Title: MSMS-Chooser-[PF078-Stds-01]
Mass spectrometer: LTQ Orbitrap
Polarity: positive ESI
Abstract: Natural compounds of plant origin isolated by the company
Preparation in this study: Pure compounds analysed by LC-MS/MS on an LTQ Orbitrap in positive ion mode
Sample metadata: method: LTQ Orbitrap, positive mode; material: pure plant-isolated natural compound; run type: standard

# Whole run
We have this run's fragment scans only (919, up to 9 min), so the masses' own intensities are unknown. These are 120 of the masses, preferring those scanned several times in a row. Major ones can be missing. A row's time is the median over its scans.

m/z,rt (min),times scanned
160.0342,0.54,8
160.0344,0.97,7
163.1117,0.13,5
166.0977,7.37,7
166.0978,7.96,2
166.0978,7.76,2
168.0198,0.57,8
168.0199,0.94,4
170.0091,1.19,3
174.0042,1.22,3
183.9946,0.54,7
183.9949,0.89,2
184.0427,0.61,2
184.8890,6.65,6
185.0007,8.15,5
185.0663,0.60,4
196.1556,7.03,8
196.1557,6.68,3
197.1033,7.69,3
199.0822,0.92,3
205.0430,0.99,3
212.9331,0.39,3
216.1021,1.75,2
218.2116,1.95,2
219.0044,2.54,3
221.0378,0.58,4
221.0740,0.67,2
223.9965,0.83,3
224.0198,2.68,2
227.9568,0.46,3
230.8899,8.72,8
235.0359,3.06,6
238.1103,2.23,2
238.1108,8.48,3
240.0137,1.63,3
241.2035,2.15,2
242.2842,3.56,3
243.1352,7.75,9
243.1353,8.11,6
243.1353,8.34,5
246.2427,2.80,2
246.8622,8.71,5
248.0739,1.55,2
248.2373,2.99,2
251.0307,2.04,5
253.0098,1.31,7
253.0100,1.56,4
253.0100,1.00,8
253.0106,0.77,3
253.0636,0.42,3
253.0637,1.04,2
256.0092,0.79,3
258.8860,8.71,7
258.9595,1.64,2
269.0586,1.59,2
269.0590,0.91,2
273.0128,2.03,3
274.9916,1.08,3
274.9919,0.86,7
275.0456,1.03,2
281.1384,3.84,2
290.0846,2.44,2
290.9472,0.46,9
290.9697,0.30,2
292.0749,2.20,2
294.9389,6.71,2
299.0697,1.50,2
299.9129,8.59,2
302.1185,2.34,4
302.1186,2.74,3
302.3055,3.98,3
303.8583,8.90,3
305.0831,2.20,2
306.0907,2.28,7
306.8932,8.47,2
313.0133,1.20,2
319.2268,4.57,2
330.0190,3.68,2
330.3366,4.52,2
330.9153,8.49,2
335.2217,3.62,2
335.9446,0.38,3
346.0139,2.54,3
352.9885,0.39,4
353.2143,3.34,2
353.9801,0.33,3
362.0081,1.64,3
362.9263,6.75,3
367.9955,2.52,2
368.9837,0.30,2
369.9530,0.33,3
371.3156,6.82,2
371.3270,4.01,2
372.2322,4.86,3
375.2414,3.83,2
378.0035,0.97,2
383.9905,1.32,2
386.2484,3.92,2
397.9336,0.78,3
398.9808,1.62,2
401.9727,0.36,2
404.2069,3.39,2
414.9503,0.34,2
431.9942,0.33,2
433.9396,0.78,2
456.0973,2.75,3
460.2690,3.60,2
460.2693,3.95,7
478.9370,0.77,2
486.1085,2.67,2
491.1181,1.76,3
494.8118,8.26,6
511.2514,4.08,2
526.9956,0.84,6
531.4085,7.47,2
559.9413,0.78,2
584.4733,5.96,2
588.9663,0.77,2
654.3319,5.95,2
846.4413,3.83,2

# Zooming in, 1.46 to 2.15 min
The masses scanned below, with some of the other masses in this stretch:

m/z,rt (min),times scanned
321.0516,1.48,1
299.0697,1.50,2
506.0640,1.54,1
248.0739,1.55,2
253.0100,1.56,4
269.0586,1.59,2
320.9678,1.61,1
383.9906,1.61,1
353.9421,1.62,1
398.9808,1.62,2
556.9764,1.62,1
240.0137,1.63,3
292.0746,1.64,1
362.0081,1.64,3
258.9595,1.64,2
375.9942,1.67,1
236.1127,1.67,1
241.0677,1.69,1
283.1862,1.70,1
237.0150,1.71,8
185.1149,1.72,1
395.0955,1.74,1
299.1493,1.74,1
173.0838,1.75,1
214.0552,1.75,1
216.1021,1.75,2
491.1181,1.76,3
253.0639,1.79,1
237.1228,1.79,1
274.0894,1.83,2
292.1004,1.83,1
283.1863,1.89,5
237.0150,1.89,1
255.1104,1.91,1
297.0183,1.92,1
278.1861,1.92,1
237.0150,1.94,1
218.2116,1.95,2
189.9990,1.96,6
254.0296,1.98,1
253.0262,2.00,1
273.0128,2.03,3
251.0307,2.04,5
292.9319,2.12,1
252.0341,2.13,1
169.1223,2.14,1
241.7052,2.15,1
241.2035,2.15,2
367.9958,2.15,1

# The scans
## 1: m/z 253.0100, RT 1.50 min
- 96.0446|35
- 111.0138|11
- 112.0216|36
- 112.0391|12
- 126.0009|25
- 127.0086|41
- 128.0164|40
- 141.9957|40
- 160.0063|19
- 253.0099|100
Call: Composition C10H9N2O2S2+; not identified further. Likely class: Pyridines and derivatives.
Annotated peaks: 96.0446 = C5H6NO+; 111.0138 = C5H5NS+•; 112.0216 = C5H6NS+; 112.0391 = C5H6NO2+; 126.0009 = C5H4NOS+; 127.0086 = C5H5NOS+•; 128.0164 = C5H6NOS+; 141.9957 = C5H4NO2S+; 253.0099 = C10H9N2O2S2+ precursor

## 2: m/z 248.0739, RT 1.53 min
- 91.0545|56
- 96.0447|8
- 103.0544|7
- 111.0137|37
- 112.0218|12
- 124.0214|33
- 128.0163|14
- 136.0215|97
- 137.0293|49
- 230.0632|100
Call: Likely formula C13H13NO2S ([M+H]+, ion C13H14NO2S+).
Possible structures for C13H13NO2S [M+H]+ (probability): 1-oxido-2-(2-phenoxyethylsulfanyl)pyridin-1-ium, [O-][n+]1ccccc1SCCOc1ccccc1: 0.21; 2-(1-oxidopyridin-1-ium-2-yl)sulfanyl-1-phenylethanol, [O-][n+]1ccccc1SCC(O)c1ccccc1: 0.18; not listed: 0.61
Annotated peaks: 91.0545 = C7H7+; 96.0447 = C5H6NO+; 103.0544 = C8H7+; 111.0137 = C5H5NS+•; 112.0218 = C5H6NS+; 124.0214 = C6H6NS+; 128.0163 = C5H6NOS+; 136.0215 = C7H6NS+; 137.0293 = C7H7NS+•; 230.0632 = C13H12NOS+

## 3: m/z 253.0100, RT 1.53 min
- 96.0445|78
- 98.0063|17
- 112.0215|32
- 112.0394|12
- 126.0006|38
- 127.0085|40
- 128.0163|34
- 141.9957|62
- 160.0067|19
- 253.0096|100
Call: Composition C10H9N2O2S2+; not identified further. Likely class: Pyridines and derivatives.
Annotated peaks: 96.0445 = C5H6NO+; 98.0063 = C4H4NS+; 112.0215 = C5H6NS+; 112.0394 = C5H6NO2+; 126.0006 = C5H4NOS+; 127.0085 = C5H5NOS+•; 128.0163 = C5H6NOS+; 141.9957 = C5H4NO2S+; 253.0096 = C10H9N2O2S2+ precursor

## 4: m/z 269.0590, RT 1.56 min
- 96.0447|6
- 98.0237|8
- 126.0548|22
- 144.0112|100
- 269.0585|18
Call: Likely formula C11H12N2O4S ([M+H]+, ion C11H13N2O4S+). Likely class: Pyridines and derivatives.
Annotated peaks: 96.0447 = C5H6NO+; 98.0237 = C4H4NO2+; 126.0548 = C6H8NO2+; 144.0112 = C5H6NO2S+; 269.0585 = C11H13N2O4S+ precursor

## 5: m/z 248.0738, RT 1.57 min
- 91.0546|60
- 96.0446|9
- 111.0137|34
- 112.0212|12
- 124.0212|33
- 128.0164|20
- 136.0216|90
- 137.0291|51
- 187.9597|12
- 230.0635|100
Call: Likely formula C13H13NO2S ([M+H]+, ion C13H14NO2S+).
Possible structures for C13H13NO2S [M+H]+ (probability): 1-oxido-2-(2-phenoxyethylsulfanyl)pyridin-1-ium, [O-][n+]1ccccc1SCCOc1ccccc1: 0.21; 2-(1-oxidopyridin-1-ium-2-yl)sulfanyl-1-phenylethanol, [O-][n+]1ccccc1SCC(O)c1ccccc1: 0.18; not listed: 0.61
Annotated peaks: 91.0546 = C7H7+; 96.0446 = C5H6NO+; 111.0137 = C5H5NS+•; 112.0212 = C5H6NS+; 124.0212 = C6H6NS+; 128.0164 = C5H6NOS+; 136.0216 = C7H6NS+; 137.0291 = C7H7NS+•; 230.0635 = C13H12NOS+

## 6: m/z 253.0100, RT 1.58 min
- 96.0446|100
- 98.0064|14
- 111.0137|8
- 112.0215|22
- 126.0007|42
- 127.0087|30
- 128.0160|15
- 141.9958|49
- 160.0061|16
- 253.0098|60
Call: Likely formula C10H8N2O2S2 ([M+H]+, ion C10H9N2O2S2+). Likely class: Pyridines and derivatives.
Annotated peaks: 96.0446 = C5H6NO+; 98.0064 = C4H4NS+; 112.0215 = C5H6NS+; 126.0007 = C5H4NOS+; 127.0087 = C5H5NOS+•; 128.0160 = C5H6NOS+; 141.9958 = C5H4NO2S+; 253.0098 = C10H9N2O2S2+ precursor

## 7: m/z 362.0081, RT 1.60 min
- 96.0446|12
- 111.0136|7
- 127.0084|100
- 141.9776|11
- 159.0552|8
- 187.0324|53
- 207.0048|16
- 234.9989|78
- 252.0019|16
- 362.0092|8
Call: Formula candidates: C14H8N3O7S+ 0.36.

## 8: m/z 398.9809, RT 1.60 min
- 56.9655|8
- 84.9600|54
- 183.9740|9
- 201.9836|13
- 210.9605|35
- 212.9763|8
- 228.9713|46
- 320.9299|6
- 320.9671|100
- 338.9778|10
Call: Likely inorganic or metal-containing ion.

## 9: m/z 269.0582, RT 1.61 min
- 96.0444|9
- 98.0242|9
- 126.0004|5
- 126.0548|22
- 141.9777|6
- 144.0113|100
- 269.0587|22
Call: Likely formula C11H12N2O4S ([M+H]+, ion C11H13N2O4S+). Likely class: Pyridines and derivatives.
Annotated peaks: 96.0444 = C5H6NO+; 98.0242 = C4H4NO2+; 126.0004 = C5H4NOS+; 126.0548 = C6H8NO2+; 144.0113 = C5H6NO2S+; 269.0587 = C11H13N2O4S+ precursor

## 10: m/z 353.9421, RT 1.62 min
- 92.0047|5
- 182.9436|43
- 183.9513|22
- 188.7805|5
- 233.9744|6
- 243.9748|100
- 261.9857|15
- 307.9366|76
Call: Mass differences fit CH2O2 to 307.9366. Formula candidates: C13H9BrNO4S+ 0.13.

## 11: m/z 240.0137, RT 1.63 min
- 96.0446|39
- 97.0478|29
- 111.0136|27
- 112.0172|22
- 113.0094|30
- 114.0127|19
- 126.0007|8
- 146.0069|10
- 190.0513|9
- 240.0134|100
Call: No confident match or formula.

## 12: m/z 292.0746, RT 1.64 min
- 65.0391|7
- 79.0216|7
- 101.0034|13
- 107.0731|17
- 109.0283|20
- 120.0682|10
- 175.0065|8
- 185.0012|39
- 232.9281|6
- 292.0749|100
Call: Likely formula C13H13N3O3S ([M+H]+, ion C13H14N3O3S+).
Possible structures for C13H13N3O3S [M+H]+ (probability): 4-[(4-amino-3-methylphenyl)diazenyl]benzenesulfonic acid, Cc1cc(N=Nc2ccc(S(=O)(=O)O)cc2)ccc1N: 0.06; 3-[(4-amino-3-methylphenyl)diazenyl]benzenesulfonic acid, Cc1cc(N=Nc2cccc(S(=O)(=O)O)c2)ccc1N: 0.06; 4-[(4-amino-2-methylphenyl)diazenyl]benzenesulfonic acid, Cc1cc(N)ccc1N=Nc1ccc(S(=O)(=O)O)cc1: 0.03; not listed: 0.85
Annotated peaks: 65.0391 = C5H5+; 79.0216 = C2H7OS+; 107.0731 = C7H9N+•; 109.0283 = C6H5O2+; 120.0682 = C7H8N2+•; 185.0012 = C6H5N2O3S+; 292.0749 = C13H14N3O3S+ precursor

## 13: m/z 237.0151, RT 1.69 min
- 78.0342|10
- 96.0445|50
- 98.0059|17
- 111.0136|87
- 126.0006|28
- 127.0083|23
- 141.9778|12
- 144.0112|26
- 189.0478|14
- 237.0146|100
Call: Best ion formula, uncertain: C10H9N2OS2+. Likely class: Pyridines and derivatives.
Possible structures for C10H8N2OS2 [M+H]+ (probability): 1-oxido-2-(pyridin-2-yldisulfanyl)pyridin-1-ium, [O-][n+]1ccccc1SSc1ccccn1: 0.17; 2-pyridin-2-ylsulfinylsulfanylpyridine, [O-][S+](Sc1ccccn1)c1ccccn1: 0.07; not listed: 0.76
Annotated peaks: 78.0342 = C5H4N+; 96.0445 = C5H6NO+; 98.0059 = C4H4NS+; 111.0136 = C5H5NS+•; 126.0006 = C5H4NOS+; 127.0083 = C5H5NOS+•; 141.9778 = C5H4NS2+; 189.0478 = C10H9N2S+; 237.0146 = C10H9N2OS2+ precursor

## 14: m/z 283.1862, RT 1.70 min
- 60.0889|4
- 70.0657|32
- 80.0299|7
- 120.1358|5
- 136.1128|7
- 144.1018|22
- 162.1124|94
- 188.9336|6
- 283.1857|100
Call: [M+H]+ of C11H26N2O6, probably Bis-tris propane, OCC(CO)(CO)NCCCNC(CO)(CO)CO. Likely class: Organonitrogen compounds.
Possible structures for C11H26N2O6 [M+H]+ (probability): Bis-tris propane, OCC(CO)(CO)NCCCNC(CO)(CO)CO: 0.72; not listed: 0.28
Annotated peaks: 70.0657 = C4H8N+; 136.1128 = C9H14N+; 144.1018 = C7H14NO2+; 162.1124 = C7H16NO3+ (piece *CCCNC(CO)(CO)CO); 283.1857 = C11H27N2O6+ precursor

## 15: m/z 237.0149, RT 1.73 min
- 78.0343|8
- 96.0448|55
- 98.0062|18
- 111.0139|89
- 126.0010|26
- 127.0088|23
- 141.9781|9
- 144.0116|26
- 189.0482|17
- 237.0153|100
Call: Best ion formula, uncertain: C10H9N2OS2+. Likely class: Pyridines and derivatives.
Possible structures for C10H8N2OS2 [M+H]+ (probability): 1-oxido-2-(pyridin-2-yldisulfanyl)pyridin-1-ium, [O-][n+]1ccccc1SSc1ccccn1: 0.17; 2-pyridin-2-ylsulfinylsulfanylpyridine, [O-][S+](Sc1ccccn1)c1ccccn1: 0.07; not listed: 0.76
Annotated peaks: 78.0343 = C5H4N+; 96.0448 = C5H6NO+; 98.0062 = C4H4NS+; 111.0139 = C5H5NS+•; 126.0010 = C5H4NOS+; 127.0088 = C5H5NOS+•; 141.9781 = C5H4NS2+; 189.0482 = C10H9N2S+; 237.0153 = C10H9N2OS2+ precursor

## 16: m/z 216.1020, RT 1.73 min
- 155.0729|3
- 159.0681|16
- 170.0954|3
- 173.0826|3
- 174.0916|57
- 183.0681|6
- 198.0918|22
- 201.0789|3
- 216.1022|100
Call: Likely formula C13H13NO2 ([M+H]+, ion C13H14NO2+).
Annotated peaks: 159.0681 = C10H9NO+•; 170.0954 = C12H12N+; 174.0916 = C11H12NO+; 183.0681 = C12H9NO+•; 198.0918 = C13H12NO+; 216.1022 = C13H14NO2+ precursor

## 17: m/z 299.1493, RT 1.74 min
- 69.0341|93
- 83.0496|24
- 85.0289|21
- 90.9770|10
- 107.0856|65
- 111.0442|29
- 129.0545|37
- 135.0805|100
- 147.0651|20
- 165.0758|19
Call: Likely formula C15H22O6 ([M+H]+, ion C15H23O6+).
Possible structures for C15H22O6 [M+H]+ (probability): Cc1ccc(C2OCC(O)C(C(O)C(O)CO)O2)cc1C: 0.14; Cc1ccc(C2OC(CO)C(O)C(C(O)CO)O2)cc1C: 0.11; Cc1ccc(C2OCC(O)C(C(O)C(O)CO)O2)c(C)c1: 0.05; not listed: 0.70
Annotated peaks: 69.0341 = C4H5O+; 83.0496 = C5H7O+; 85.0289 = C4H5O2+; 107.0856 = C8H11+; 111.0442 = C6H7O2+; 129.0545 = C6H9O3+; 135.0805 = C9H11O+; 147.0651 = C6H11O4+; 165.0758 = C6H13O5+

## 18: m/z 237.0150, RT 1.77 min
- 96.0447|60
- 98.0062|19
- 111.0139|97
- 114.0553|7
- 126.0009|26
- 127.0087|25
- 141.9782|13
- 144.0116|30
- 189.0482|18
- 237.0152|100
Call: Best ion formula, uncertain: C10H9N2OS2+. Likely class: Pyridines and derivatives.
Possible structures for C10H8N2OS2 [M+H]+ (probability): 1-oxido-2-(pyridin-2-yldisulfanyl)pyridin-1-ium, [O-][n+]1ccccc1SSc1ccccn1: 0.16; 2-pyridin-2-ylsulfinylsulfanylpyridine, [O-][S+](Sc1ccccn1)c1ccccn1: 0.07; not listed: 0.77
Annotated peaks: 96.0447 = C5H6NO+; 98.0062 = C4H4NS+; 111.0139 = C5H5NS+•; 126.0009 = C5H4NOS+; 127.0087 = C5H5NOS+•; 141.9782 = C5H4NS2+; 189.0482 = C10H9N2S+; 237.0152 = C10H9N2OS2+ precursor

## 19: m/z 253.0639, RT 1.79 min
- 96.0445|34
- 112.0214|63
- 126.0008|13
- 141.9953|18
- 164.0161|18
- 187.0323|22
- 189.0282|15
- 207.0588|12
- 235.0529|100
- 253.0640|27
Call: Likely formula C11H12N2O3S ([M+H]+, ion C11H13N2O3S+).
Possible structures for C11H12N2O3S [M+H]+ (probability): Cc1sc2nc(CCC(=O)O)[nH]c(=O)c2c1C: 0.25; not listed: 0.75
Annotated peaks: 96.0445 = C5H6NO+; 112.0214 = C5H6NS+; 126.0008 = C5H4NOS+; 141.9953 = C5H4NO2S+; 164.0161 = C8H6NOS+; 187.0323 = C10H7N2S+; 189.0282 = C9H5N2O3+; 207.0588 = C10H11N2OS+; 235.0529 = C11H11N2O2S+; 253.0640 = C11H13N2O3S+ precursor

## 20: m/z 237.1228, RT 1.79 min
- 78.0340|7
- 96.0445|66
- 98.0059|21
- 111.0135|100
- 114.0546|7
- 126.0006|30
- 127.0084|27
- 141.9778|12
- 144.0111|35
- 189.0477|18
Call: Best ion formula, uncertain: C12H17N2O3+. Some main peaks are unassigned, so the spectrum may be mixed.

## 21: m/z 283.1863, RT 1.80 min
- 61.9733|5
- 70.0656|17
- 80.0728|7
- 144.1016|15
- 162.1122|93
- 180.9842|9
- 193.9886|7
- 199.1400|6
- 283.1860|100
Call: [M+H]+ of C11H26N2O6, probably Bis-tris propane, OCC(CO)(CO)NCCCNC(CO)(CO)CO. Likely class: Organonitrogen compounds.
Possible structures for C11H26N2O6 [M+H]+ (probability): Bis-tris propane, OCC(CO)(CO)NCCCNC(CO)(CO)CO: 0.71; not listed: 0.29
Annotated peaks: 70.0656 = C4H8N+; 144.1016 = C7H14NO2+; 162.1122 = C7H16NO3+ (piece *CCCNC(CO)(CO)CO); 283.1860 = C11H27N2O6+ precursor

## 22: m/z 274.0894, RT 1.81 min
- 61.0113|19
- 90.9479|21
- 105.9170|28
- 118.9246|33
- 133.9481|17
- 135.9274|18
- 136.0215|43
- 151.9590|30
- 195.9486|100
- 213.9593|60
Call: Probably not a sample metabolite as such: iron adduct ion, FeC9H22N4S+.

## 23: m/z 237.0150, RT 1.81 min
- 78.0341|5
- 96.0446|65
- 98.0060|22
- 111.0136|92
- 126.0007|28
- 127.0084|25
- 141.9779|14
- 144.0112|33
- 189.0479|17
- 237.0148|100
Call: Best ion formula, uncertain: C10H9N2OS2+. Likely class: Pyridines and derivatives.
Possible structures for C10H8N2OS2 [M+H]+ (probability): 1-oxido-2-(pyridin-2-yldisulfanyl)pyridin-1-ium, [O-][n+]1ccccc1SSc1ccccn1: 0.16; 2-pyridin-2-ylsulfinylsulfanylpyridine, [O-][S+](Sc1ccccn1)c1ccccn1: 0.07; not listed: 0.77
Annotated peaks: 78.0341 = C5H4N+; 96.0446 = C5H6NO+; 98.0060 = C4H4NS+; 111.0136 = C5H5NS+•; 126.0007 = C5H4NOS+; 127.0084 = C5H5NOS+•; 141.9779 = C5H4NS2+; 189.0479 = C10H9N2S+; 237.0148 = C10H9N2OS2+ precursor

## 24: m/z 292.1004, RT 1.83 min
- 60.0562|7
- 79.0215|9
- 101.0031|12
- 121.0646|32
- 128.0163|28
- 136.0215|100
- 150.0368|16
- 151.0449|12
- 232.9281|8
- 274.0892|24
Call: Likely formula C15H17NO3S ([M+H]+, ion C15H18NO3S+).
Annotated peaks: 79.0215 = C2H7OS+; 121.0646 = C8H9O+; 128.0163 = C5H6NOS+; 136.0215 = C7H6NS+; 150.0368 = C8H8NS+; 151.0449 = C8H9NS+•; 274.0892 = C15H16NO2S+

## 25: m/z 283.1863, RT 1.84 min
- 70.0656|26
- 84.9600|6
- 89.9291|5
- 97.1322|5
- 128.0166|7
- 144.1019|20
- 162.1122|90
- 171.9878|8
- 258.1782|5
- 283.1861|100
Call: [M+H]+ of C11H26N2O6, probably Bis-tris propane, OCC(CO)(CO)NCCCNC(CO)(CO)CO. Likely class: Organonitrogen compounds.
Possible structures for C11H26N2O6 [M+H]+ (probability): Bis-tris propane, OCC(CO)(CO)NCCCNC(CO)(CO)CO: 0.71; not listed: 0.29
Annotated peaks: 70.0656 = C4H8N+; 144.1019 = C7H14NO2+; 162.1122 = C7H16NO3+ (piece *CCCNC(CO)(CO)CO); 283.1861 = C11H27N2O6+ precursor

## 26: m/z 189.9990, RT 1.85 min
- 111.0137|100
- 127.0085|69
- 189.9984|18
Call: Best ion formula, uncertain: C6H8NO2S2+. Likely class: Pyridines and derivatives.
Possible structures for C6H7NO2S2 [M+H]+ (probability): 3-methylsulfonyl-1H-pyridine-2-thione, CS(=O)(=O)c1ccc[nH]c1=S: 0.25; 5-methylsulfonyl-1H-pyridine-2-thione, CS(=O)(=O)c1ccc(=S)[nH]c1: 0.13; CS(=O)(=O)c1c[nH]ccc1=S (in silico): 0.03; not listed: 0.59
Annotated peaks: 111.0137 = C5H5NS+•; 127.0085 = C5H5NOS+•; 189.9984 = C6H8NO2S2+ precursor

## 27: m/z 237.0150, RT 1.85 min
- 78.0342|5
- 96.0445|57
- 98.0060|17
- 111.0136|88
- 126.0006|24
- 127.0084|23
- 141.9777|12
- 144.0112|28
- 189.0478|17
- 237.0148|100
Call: Best ion formula, uncertain: C10H9N2OS2+. Likely class: Pyridines and derivatives.
Possible structures for C10H8N2OS2 [M+H]+ (probability): 1-oxido-2-(pyridin-2-yldisulfanyl)pyridin-1-ium, [O-][n+]1ccccc1SSc1ccccn1: 0.16; 2-pyridin-2-ylsulfinylsulfanylpyridine, [O-][S+](Sc1ccccn1)c1ccccn1: 0.07; not listed: 0.77
Annotated peaks: 78.0342 = C5H4N+; 96.0445 = C5H6NO+; 98.0060 = C4H4NS+; 111.0136 = C5H5NS+•; 126.0006 = C5H4NOS+; 127.0084 = C5H5NOS+•; 141.9777 = C5H4NS2+; 189.0478 = C10H9N2S+; 237.0148 = C10H9N2OS2+ precursor

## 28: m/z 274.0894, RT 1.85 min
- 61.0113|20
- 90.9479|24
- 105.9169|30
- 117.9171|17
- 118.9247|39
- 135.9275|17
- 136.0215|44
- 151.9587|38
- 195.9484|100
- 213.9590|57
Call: Probably not a sample metabolite as such: iron adduct ion, FeC9H22N4S+.

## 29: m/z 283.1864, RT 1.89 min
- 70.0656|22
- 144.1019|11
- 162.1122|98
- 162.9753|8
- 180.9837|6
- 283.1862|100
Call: [M+H]+ of C11H26N2O6, probably Bis-tris propane, OCC(CO)(CO)NCCCNC(CO)(CO)CO. Likely class: Organonitrogen compounds.
Possible structures for C11H26N2O6 [M+H]+ (probability): Bis-tris propane, OCC(CO)(CO)NCCCNC(CO)(CO)CO: 0.73; not listed: 0.27
Annotated peaks: 70.0656 = C4H8N+; 144.1019 = C7H14NO2+; 162.1122 = C7H16NO3+ (piece *CCCNC(CO)(CO)CO); 283.1862 = C11H27N2O6+ precursor

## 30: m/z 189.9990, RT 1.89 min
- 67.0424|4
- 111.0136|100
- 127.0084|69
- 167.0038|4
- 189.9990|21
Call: Best ion formula, uncertain: C6H8NO2S2+. Likely class: Pyridines and derivatives.
Possible structures for C6H7NO2S2 [M+H]+ (probability): 3-methylsulfonyl-1H-pyridine-2-thione, CS(=O)(=O)c1ccc[nH]c1=S: 0.25; 5-methylsulfonyl-1H-pyridine-2-thione, CS(=O)(=O)c1ccc(=S)[nH]c1: 0.13; CS(=O)(=O)c1c[nH]ccc1=S (in silico): 0.03; not listed: 0.59
Annotated peaks: 111.0136 = C5H5NS+•; 127.0084 = C5H5NOS+•; 189.9990 = C6H8NO2S2+ precursor

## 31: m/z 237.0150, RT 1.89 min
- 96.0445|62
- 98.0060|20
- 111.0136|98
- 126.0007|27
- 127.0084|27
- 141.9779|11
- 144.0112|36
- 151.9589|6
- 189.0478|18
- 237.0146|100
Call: Best ion formula, uncertain: C10H9N2OS2+. Likely class: Pyridines and derivatives.
Possible structures for C10H8N2OS2 [M+H]+ (probability): 1-oxido-2-(pyridin-2-yldisulfanyl)pyridin-1-ium, [O-][n+]1ccccc1SSc1ccccn1: 0.16; 2-pyridin-2-ylsulfinylsulfanylpyridine, [O-][S+](Sc1ccccn1)c1ccccn1: 0.07; not listed: 0.77
Annotated peaks: 96.0445 = C5H6NO+; 98.0060 = C4H4NS+; 111.0136 = C5H5NS+•; 126.0007 = C5H4NOS+; 127.0084 = C5H5NOS+•; 141.9779 = C5H4NS2+; 189.0478 = C10H9N2S+; 237.0146 = C10H9N2OS2+ precursor

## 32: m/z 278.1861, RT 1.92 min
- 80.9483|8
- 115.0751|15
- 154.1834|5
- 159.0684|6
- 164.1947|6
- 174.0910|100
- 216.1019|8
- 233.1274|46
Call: Mass differences fit C2H7N to 233.1274. Formula candidates: C15H24N3O2+ 0.62. If right, neutral C15H23N3O2, [M+H]+. Under C15H24N3O2+: fragment formulas: 233.1274 C13H17N2O2+, 174.0910 C11H12NO+, 115.0751 C6H11O2+.

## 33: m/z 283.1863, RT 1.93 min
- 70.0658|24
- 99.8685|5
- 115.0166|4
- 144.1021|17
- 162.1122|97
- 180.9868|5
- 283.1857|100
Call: [M+H]+ of C11H26N2O6, probably Bis-tris propane, OCC(CO)(CO)NCCCNC(CO)(CO)CO. Likely class: Organonitrogen compounds.
Possible structures for C11H26N2O6 [M+H]+ (probability): Bis-tris propane, OCC(CO)(CO)NCCCNC(CO)(CO)CO: 0.73; not listed: 0.27
Annotated peaks: 70.0658 = C4H8N+; 144.1021 = C7H14NO2+; 162.1122 = C7H16NO3+ (piece *CCCNC(CO)(CO)CO); 283.1857 = C11H27N2O6+ precursor

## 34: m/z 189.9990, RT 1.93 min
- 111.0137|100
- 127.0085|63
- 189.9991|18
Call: Formula candidates: C6H8NO2S2+ 0.63. If right, neutral C6H7NO2S2, [M+H]+.

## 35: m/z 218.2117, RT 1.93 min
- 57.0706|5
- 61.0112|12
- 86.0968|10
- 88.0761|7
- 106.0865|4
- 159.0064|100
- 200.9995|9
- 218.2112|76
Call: Composition C12H28NO2+; not identified further. Some main peaks are unassigned, so the spectrum may be mixed.

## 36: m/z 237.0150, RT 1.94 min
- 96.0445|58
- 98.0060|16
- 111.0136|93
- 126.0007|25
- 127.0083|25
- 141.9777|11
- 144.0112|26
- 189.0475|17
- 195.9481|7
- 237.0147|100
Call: Best ion formula, uncertain: C10H9N2OS2+. Likely class: Pyridines and derivatives.
Possible structures for C10H8N2OS2 [M+H]+ (probability): 1-oxido-2-(pyridin-2-yldisulfanyl)pyridin-1-ium, [O-][n+]1ccccc1SSc1ccccn1: 0.16; 2-pyridin-2-ylsulfinylsulfanylpyridine, [O-][S+](Sc1ccccn1)c1ccccn1: 0.07; not listed: 0.77
Annotated peaks: 96.0445 = C5H6NO+; 98.0060 = C4H4NS+; 111.0136 = C5H5NS+•; 126.0007 = C5H4NOS+; 127.0083 = C5H5NOS+•; 141.9777 = C5H4NS2+; 189.0475 = C10H9N2S+; 237.0147 = C10H9N2OS2+ precursor

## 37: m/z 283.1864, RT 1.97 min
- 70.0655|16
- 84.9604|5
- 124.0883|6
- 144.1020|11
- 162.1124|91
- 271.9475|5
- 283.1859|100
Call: [M+H]+ of C11H26N2O6, probably Bis-tris propane, OCC(CO)(CO)NCCCNC(CO)(CO)CO. Likely class: Organonitrogen compounds.
Possible structures for C11H26N2O6 [M+H]+ (probability): Bis-tris propane, OCC(CO)(CO)NCCCNC(CO)(CO)CO: 0.72; not listed: 0.28
Annotated peaks: 70.0655 = C4H8N+; 144.1020 = C7H14NO2+; 162.1124 = C7H16NO3+ (piece *CCCNC(CO)(CO)CO); 283.1859 = C11H27N2O6+ precursor

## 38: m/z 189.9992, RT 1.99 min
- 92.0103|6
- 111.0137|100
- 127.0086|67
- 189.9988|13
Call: Best ion formula, uncertain: C6H8NO2S2+. Likely class: Pyridines and derivatives.
Possible structures for C6H7NO2S2 [M+H]+ (probability): 3-methylsulfonyl-1H-pyridine-2-thione, CS(=O)(=O)c1ccc[nH]c1=S: 0.25; 5-methylsulfonyl-1H-pyridine-2-thione, CS(=O)(=O)c1ccc(=S)[nH]c1: 0.13; CS(=O)(=O)c1c[nH]ccc1=S (in silico): 0.03; not listed: 0.59
Annotated peaks: 111.0137 = C5H5NS+•; 127.0086 = C5H5NOS+•; 189.9988 = C6H8NO2S2+ precursor

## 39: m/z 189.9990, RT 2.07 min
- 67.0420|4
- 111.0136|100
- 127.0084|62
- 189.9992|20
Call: Best ion formula, uncertain: C6H8NO2S2+. Likely class: Pyridines and derivatives.
Possible structures for C6H7NO2S2 [M+H]+ (probability): 3-methylsulfonyl-1H-pyridine-2-thione, CS(=O)(=O)c1ccc[nH]c1=S: 0.25; 5-methylsulfonyl-1H-pyridine-2-thione, CS(=O)(=O)c1ccc(=S)[nH]c1: 0.13; CS(=O)(=O)c1c[nH]ccc1=S (in silico): 0.03; not listed: 0.59
Annotated peaks: 111.0136 = C5H5NS+•; 127.0084 = C5H5NOS+•; 189.9992 = C6H8NO2S2+ precursor

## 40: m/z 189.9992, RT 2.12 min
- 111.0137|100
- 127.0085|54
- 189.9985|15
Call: Formula candidates: C6H8NO2S2+ 0.17.

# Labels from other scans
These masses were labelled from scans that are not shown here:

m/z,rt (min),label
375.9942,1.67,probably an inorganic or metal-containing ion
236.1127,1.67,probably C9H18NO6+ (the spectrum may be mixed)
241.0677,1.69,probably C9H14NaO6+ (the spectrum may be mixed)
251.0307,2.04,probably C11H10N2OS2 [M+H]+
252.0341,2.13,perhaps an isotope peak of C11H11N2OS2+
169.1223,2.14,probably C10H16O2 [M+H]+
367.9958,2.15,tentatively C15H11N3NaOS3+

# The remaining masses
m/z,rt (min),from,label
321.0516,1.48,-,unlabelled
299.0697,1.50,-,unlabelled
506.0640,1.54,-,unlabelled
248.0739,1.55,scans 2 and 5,probably C13H13NO2S [M+H]+
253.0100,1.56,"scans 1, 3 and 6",probably C10H8N2O2S2 [M+H]+
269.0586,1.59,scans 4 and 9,probably C11H12N2O4S [M+H]+
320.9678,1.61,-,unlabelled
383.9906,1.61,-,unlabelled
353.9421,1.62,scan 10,unlabelled
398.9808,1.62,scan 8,probably an inorganic or metal-containing ion
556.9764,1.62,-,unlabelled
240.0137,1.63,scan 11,unlabelled
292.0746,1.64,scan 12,probably C13H13N3O3S [M+H]+
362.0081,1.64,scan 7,unlabelled
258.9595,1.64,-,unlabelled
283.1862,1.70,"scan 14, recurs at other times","likely Bis-tris propane, C11H26N2O6 [M+H]+, usually a lab contaminant (perhaps background, or a peak's tail)"
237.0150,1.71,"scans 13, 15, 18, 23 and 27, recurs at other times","tentatively C10H9N2OS2+ (perhaps background, or a peak's tail)"
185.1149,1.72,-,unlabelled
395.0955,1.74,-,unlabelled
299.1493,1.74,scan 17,probably C15H22O6 [M+H]+
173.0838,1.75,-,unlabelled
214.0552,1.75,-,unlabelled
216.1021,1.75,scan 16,probably C13H13NO2 [M+H]+
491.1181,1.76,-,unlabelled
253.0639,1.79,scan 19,probably C11H12N2O3S [M+H]+
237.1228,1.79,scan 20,tentatively C12H17N2O3+ (the spectrum may be mixed)
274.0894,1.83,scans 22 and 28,probably an iron adduct ion
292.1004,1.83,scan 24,probably C15H17NO3S [M+H]+
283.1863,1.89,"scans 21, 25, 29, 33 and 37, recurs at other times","likely Bis-tris propane, C11H26N2O6 [M+H]+, usually a lab contaminant (perhaps background, or a peak's tail)"
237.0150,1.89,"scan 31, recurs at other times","tentatively C10H9N2OS2+ (perhaps background, or a peak's tail)"
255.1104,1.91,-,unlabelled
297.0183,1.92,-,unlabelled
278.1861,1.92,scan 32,unlabelled
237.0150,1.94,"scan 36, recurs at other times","tentatively C10H9N2OS2+ (perhaps background, or a peak's tail)"
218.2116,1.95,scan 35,probably C12H28NO2+ (the spectrum may be mixed)
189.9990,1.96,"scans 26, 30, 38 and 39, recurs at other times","tentatively C6H8NO2S2+ (perhaps background, or a peak's tail)"
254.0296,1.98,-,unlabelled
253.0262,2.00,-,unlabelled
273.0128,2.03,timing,probably [M+Na]+ of the molecule that gives 251.0307 (C11H10N2OS2)
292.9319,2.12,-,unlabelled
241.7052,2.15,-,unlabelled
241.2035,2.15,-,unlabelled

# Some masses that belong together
- At 2.04 min, 2 masses probably come from one molecule, C11H10N2OS2: 251.0307 [M+H]+ and 273.0128 [M+Na]+.